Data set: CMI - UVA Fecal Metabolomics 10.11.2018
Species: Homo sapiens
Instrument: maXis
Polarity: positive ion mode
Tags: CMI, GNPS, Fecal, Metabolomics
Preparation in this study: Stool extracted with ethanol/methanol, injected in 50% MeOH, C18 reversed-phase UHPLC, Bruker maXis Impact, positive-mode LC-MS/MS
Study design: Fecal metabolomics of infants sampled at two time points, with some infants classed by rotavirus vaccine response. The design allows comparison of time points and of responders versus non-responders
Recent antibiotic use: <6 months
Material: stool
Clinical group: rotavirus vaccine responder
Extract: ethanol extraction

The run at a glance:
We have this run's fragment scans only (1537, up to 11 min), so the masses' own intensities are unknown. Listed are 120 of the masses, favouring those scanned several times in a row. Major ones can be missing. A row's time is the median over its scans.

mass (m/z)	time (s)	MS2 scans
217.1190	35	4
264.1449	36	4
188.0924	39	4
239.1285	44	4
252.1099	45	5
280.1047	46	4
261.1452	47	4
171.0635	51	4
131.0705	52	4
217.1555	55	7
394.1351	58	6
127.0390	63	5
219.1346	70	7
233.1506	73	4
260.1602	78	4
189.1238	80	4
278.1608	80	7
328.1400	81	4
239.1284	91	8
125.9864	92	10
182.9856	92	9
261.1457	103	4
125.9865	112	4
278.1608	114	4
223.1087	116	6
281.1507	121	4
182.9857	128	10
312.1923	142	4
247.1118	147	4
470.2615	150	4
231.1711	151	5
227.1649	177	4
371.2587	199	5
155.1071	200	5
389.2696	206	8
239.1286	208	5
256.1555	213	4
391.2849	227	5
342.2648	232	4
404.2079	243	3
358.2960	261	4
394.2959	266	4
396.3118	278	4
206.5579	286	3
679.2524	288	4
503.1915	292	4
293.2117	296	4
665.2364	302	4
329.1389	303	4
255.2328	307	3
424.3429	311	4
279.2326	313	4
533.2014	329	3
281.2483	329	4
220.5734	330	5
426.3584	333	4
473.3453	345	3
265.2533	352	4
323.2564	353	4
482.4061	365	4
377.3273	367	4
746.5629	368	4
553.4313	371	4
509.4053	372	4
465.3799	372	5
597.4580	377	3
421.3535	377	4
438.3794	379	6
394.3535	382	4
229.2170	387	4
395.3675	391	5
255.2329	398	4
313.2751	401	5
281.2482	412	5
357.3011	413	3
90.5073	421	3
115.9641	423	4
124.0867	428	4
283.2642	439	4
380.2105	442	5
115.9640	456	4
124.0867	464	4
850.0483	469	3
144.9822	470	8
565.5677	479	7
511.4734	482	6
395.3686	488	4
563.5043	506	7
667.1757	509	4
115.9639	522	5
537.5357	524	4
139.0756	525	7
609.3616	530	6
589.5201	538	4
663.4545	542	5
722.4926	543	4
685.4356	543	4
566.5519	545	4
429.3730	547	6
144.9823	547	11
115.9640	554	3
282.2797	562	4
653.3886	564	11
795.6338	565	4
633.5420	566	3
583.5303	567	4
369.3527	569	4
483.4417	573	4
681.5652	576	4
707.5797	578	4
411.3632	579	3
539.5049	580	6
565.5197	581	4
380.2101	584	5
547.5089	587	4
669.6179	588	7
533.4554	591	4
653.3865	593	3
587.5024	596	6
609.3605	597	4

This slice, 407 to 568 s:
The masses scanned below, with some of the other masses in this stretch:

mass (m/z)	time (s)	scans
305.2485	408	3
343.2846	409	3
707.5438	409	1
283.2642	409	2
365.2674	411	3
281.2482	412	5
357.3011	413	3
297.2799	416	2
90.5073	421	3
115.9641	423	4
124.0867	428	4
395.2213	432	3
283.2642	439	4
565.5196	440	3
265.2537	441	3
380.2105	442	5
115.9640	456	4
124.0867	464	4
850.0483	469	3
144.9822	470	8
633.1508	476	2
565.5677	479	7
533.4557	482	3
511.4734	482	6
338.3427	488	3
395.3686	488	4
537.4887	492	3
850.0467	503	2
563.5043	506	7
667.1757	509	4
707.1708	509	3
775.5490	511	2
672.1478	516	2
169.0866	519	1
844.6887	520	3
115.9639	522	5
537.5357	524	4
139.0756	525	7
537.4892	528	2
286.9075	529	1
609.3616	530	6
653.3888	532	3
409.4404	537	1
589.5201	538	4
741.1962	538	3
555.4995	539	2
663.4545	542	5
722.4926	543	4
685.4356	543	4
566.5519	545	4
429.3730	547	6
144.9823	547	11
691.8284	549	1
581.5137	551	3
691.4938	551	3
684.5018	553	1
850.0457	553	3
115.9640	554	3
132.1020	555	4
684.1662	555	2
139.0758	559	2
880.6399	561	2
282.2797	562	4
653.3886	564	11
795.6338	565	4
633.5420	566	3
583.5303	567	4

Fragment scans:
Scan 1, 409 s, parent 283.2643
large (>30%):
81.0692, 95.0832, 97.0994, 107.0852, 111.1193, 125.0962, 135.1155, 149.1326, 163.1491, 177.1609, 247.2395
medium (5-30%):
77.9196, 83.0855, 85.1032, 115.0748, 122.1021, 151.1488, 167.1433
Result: Low-mass fragments fit 167.1433 C11H19O+, 151.1488 C11H19+, 125.0962 C8H13O+, 83.0855 C6H11+. No formula scored well. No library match.

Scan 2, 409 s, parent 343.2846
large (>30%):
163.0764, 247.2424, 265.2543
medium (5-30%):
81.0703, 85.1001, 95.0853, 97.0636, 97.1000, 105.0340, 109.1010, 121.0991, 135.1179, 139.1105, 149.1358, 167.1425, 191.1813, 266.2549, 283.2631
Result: Ion formula probably C20H39O4+. This scan alone may not settle the call.

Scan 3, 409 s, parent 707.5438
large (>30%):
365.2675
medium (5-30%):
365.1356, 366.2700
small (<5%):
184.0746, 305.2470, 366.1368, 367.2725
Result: Ion formula probably C40H76NaO8+. (p = 0.64).
Peak assignments: 365.2675 C20H38NaO4+

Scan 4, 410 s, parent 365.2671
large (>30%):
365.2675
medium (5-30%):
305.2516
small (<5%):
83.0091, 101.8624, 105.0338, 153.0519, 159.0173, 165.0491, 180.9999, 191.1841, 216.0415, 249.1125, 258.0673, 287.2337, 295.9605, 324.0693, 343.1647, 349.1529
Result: Ion formula probably C20H38NaO4+. This ion alone may not settle the call.

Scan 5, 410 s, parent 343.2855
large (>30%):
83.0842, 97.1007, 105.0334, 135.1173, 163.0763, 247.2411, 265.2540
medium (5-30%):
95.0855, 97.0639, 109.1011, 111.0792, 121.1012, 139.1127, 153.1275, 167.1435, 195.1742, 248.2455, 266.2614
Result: C20H39O4+; most likely C20H38O4 as [M+H]+. No structure assigned.

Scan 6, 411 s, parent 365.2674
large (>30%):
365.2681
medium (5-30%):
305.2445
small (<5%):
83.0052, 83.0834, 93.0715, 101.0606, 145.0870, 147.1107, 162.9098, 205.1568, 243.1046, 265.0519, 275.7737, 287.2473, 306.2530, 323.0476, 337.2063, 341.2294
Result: Comes out with scan 5, and together they fit one molecule, C20H38O4, as [M+H]+ there and [M+Na]+ here. That would make the ion C20H38NaO4+.

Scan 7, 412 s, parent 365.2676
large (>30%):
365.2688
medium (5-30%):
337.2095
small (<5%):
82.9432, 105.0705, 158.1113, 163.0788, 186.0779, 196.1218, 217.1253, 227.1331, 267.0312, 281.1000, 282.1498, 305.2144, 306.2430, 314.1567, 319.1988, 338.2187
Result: Elutes with scan 5, and together they fit one molecule, C20H38O4, as [M+H]+ there and [M+Na]+ here. Going by this scan only: Low-mass fragments fit 105.0705 C8H9+. No formula scored well. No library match.

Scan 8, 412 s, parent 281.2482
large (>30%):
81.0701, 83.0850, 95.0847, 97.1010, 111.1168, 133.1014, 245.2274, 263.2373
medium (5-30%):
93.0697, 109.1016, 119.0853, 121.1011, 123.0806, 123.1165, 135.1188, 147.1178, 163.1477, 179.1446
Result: C18H33O2+; most likely C18H32O2 as [M+H]+. No structure assigned. (p = 0.82). Likely class: Fatty Acyls.
Peak assignments: 263.2373 C18H31O+; 245.2274 C18H29+; 163.1477 C12H19+; 147.1178 C11H15+; 133.1014 C10H13+; 123.1165 C9H15+; 123.0806 C8H11O+; 121.1011 C9H13+; 119.0853 C9H11+; 111.1168 C8H15+; 109.1016 C8H13+; 97.1010 C7H13+; 95.0847 C7H11+; 93.0697 C7H9+; 83.0850 C6H11+; 81.0701 C6H9+

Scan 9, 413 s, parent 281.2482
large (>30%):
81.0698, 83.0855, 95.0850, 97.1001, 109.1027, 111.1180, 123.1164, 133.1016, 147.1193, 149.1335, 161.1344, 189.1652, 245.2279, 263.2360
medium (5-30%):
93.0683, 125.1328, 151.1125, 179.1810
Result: Composition C18H33O2+; not identified further. This scan alone may not settle the call.

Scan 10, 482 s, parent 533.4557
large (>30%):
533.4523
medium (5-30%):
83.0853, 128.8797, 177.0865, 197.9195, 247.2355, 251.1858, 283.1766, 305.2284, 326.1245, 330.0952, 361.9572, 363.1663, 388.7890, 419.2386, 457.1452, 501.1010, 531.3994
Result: Composition C32H62NaO4+; not identified further. This ion alone may not settle the call.

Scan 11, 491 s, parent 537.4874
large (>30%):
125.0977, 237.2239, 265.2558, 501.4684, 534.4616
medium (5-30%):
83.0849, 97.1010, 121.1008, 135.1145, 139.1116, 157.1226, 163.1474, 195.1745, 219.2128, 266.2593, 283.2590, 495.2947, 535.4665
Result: Composition C34H65O4+; not identified further. This scan alone may not settle the call.

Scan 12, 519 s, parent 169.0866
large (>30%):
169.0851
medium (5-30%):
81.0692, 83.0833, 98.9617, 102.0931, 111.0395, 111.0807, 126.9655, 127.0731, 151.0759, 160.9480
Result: Ion formula probably C9H13O3+.

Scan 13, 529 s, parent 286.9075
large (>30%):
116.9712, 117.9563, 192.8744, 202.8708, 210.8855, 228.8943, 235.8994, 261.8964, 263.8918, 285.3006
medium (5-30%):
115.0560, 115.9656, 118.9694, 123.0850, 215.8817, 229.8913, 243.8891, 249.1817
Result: Reads as inorganic or metal-containing ion. (p = 0.65)

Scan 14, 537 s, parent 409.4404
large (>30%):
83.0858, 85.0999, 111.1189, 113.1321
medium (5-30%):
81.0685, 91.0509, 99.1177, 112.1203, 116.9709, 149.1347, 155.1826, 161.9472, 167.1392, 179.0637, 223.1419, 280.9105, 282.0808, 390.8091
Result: Low-mass fragments fit 113.1321 C8H17+, 83.0858 C6H11+. No formula scored well. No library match.

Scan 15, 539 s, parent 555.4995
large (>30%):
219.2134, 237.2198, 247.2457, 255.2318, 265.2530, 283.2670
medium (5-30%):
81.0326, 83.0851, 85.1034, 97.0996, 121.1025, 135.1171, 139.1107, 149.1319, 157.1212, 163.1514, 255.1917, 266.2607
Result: Ion formula probably C34H67O5+.

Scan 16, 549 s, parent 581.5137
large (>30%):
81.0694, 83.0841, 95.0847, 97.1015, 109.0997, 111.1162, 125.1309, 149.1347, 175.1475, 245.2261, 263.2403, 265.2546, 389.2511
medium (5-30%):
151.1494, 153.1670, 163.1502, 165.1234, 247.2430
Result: Ion formula probably C36H69O5+. This scan alone may not settle the call.

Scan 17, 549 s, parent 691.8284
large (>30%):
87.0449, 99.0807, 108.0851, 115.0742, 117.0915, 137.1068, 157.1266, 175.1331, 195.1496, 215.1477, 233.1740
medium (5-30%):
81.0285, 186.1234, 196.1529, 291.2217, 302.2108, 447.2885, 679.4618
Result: Low-mass fragments fit 117.0915 C6H13O2+, 99.0807 C6H11O+. No formula scored well. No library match.

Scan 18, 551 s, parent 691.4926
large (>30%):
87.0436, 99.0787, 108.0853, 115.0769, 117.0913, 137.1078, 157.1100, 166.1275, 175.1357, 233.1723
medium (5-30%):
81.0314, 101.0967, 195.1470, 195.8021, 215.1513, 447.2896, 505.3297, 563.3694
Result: Low-mass fragments fit 137.1078 C8H13N2+, 117.0913 C6H13O2+, 101.0967 C6H13O+. No formula scored well. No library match.

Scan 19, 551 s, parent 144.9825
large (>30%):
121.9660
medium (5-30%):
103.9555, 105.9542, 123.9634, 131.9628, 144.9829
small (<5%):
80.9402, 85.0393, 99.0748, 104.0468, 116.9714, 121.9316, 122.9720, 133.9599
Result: Reads as inorganic or metal-containing ion. (p = 0.80)

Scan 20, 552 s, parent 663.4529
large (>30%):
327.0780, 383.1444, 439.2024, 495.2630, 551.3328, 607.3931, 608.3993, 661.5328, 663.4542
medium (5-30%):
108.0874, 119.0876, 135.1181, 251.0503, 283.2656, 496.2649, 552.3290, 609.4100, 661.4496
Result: Composition C42H64O4P+; not identified further. This scan alone may not settle the call.

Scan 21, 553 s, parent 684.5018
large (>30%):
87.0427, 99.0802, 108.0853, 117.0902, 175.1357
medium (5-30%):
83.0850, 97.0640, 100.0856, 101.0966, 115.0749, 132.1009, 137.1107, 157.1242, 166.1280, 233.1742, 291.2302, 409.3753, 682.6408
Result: Low-mass fragments fit 101.0966 C6H13O+, 99.0802 C6H11O+. No formula scored well. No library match.

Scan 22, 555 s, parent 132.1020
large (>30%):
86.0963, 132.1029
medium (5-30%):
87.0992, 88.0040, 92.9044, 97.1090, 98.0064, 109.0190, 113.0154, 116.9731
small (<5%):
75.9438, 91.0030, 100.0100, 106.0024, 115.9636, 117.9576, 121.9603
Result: C6H14NO2+; most likely C6H13NO2 as [M+H]+. No structure assigned. (p = 0.93). Likely class: Carboxylic acids and derivatives. This scan alone may not settle the call.
Candidates for C6H13NO2 [M+H]+, with the chance of each: Leucine, CC(C)CC(N)C(=O)O (0.47); Isoleucine, CCC(C)C(N)C(=O)O (0.06); other (0.47)
Peak assignments: 132.1029 C6H14NO2+ (precursor); 86.0963 C5H12N+

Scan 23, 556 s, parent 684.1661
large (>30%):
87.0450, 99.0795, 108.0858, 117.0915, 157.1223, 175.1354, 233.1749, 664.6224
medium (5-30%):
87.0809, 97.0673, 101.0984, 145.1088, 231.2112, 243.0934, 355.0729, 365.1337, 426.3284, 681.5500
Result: Low-mass fragments fit 157.1223 C9H17O2+, 145.1088 C5H13N4O+, 117.0915 C6H13O2+, 87.0809 C5H11O+. No formula scored well. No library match.

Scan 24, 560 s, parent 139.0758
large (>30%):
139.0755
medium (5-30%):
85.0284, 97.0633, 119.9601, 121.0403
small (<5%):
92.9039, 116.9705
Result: Ion formula probably C8H11O2+.

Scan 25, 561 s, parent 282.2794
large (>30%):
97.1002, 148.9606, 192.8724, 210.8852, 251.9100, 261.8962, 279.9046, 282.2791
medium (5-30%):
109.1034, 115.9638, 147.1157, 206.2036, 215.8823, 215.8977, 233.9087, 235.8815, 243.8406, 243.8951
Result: Ion formula probably C18H36NO+. This scan alone may not settle the call. Much of the strong signal is not assigned to this ion.

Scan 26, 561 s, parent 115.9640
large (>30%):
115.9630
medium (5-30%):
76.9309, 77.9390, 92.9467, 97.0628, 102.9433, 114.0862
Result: Reads as inorganic or metal-containing ion. (p = 0.65)

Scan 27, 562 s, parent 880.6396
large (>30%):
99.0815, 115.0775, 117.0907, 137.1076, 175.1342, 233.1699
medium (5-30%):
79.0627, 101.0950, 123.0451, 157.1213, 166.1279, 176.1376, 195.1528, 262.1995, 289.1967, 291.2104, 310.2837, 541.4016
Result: Low-mass fragments fit 137.1076 C8H13N2+, 117.0907 C6H13O2+. No formula scored well. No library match.

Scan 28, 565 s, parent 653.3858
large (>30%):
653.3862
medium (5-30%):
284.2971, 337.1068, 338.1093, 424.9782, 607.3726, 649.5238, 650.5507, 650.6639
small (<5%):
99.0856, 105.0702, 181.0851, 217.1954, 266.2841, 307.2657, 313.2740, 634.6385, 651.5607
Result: Low-mass fragments fit 105.0702 C8H9+. No formula scored well. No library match.

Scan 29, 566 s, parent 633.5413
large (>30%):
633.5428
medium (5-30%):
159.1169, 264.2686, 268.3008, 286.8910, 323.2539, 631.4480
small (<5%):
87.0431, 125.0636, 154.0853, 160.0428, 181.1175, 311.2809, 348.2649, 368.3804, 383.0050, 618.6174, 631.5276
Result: Low-mass fragments fit 159.1169 C12H15+. No formula scored well. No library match.

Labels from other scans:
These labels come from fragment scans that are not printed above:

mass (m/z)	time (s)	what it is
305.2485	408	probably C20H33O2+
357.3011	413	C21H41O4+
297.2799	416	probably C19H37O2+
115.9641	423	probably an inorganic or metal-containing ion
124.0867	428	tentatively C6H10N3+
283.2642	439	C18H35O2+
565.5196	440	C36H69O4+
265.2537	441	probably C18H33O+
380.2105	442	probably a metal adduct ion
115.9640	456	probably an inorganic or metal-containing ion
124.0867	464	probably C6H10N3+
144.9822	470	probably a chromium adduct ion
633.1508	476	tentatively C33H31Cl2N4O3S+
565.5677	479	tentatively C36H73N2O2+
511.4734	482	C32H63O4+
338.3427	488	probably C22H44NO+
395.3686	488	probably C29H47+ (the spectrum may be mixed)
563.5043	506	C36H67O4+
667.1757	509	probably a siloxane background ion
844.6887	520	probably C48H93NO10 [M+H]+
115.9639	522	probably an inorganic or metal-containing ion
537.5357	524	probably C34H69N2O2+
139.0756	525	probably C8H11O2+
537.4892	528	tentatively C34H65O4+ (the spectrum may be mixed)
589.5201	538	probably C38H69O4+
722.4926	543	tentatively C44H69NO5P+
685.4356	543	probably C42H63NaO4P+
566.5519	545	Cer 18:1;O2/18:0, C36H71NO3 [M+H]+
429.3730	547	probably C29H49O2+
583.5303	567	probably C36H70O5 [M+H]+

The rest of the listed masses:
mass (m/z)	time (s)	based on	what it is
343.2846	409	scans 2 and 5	probably C20H38O4 [M+H]+
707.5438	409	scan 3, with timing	probably [2M+Na]+ of the molecule that gives 343.2846 (C20H38O4)
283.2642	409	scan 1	unknown
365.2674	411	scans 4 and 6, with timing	probably [M+Na]+ of the molecule that gives 343.2846 (C20H38O4)
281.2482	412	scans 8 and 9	probably C18H32O2 [M+H]+
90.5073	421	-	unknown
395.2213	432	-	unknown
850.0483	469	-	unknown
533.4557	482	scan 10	probably C32H62NaO4+
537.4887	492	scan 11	probably C34H65O4+
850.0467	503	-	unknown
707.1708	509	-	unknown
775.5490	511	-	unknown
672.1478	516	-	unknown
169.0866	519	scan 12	tentatively C9H13O3+
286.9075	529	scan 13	probably an inorganic or metal-containing ion
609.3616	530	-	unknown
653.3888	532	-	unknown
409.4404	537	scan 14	unknown
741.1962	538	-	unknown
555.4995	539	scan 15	tentatively C34H67O5+
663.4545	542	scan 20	probably C42H64O4P+
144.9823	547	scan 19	probably an inorganic or metal-containing ion
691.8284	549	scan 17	unknown
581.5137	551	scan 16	tentatively C36H69O5+
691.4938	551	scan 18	unknown
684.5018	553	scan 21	unknown
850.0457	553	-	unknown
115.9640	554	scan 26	probably an inorganic or metal-containing ion
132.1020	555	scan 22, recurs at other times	probably C6H13NO2 [M+H]+ (perhaps background, or a peak's tail)
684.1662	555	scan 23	unknown
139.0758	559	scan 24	tentatively C8H11O2+
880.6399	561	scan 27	unknown
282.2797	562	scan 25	tentatively C18H36NO+ (the spectrum may be mixed)
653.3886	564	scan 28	unknown
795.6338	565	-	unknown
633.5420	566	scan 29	unknown

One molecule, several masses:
- At 409 s, 3 masses probably come from one molecule, C20H38O4: 343.2846 [M+H]+, 365.2674 [M+Na]+ and 707.5438 [2M+Na]+.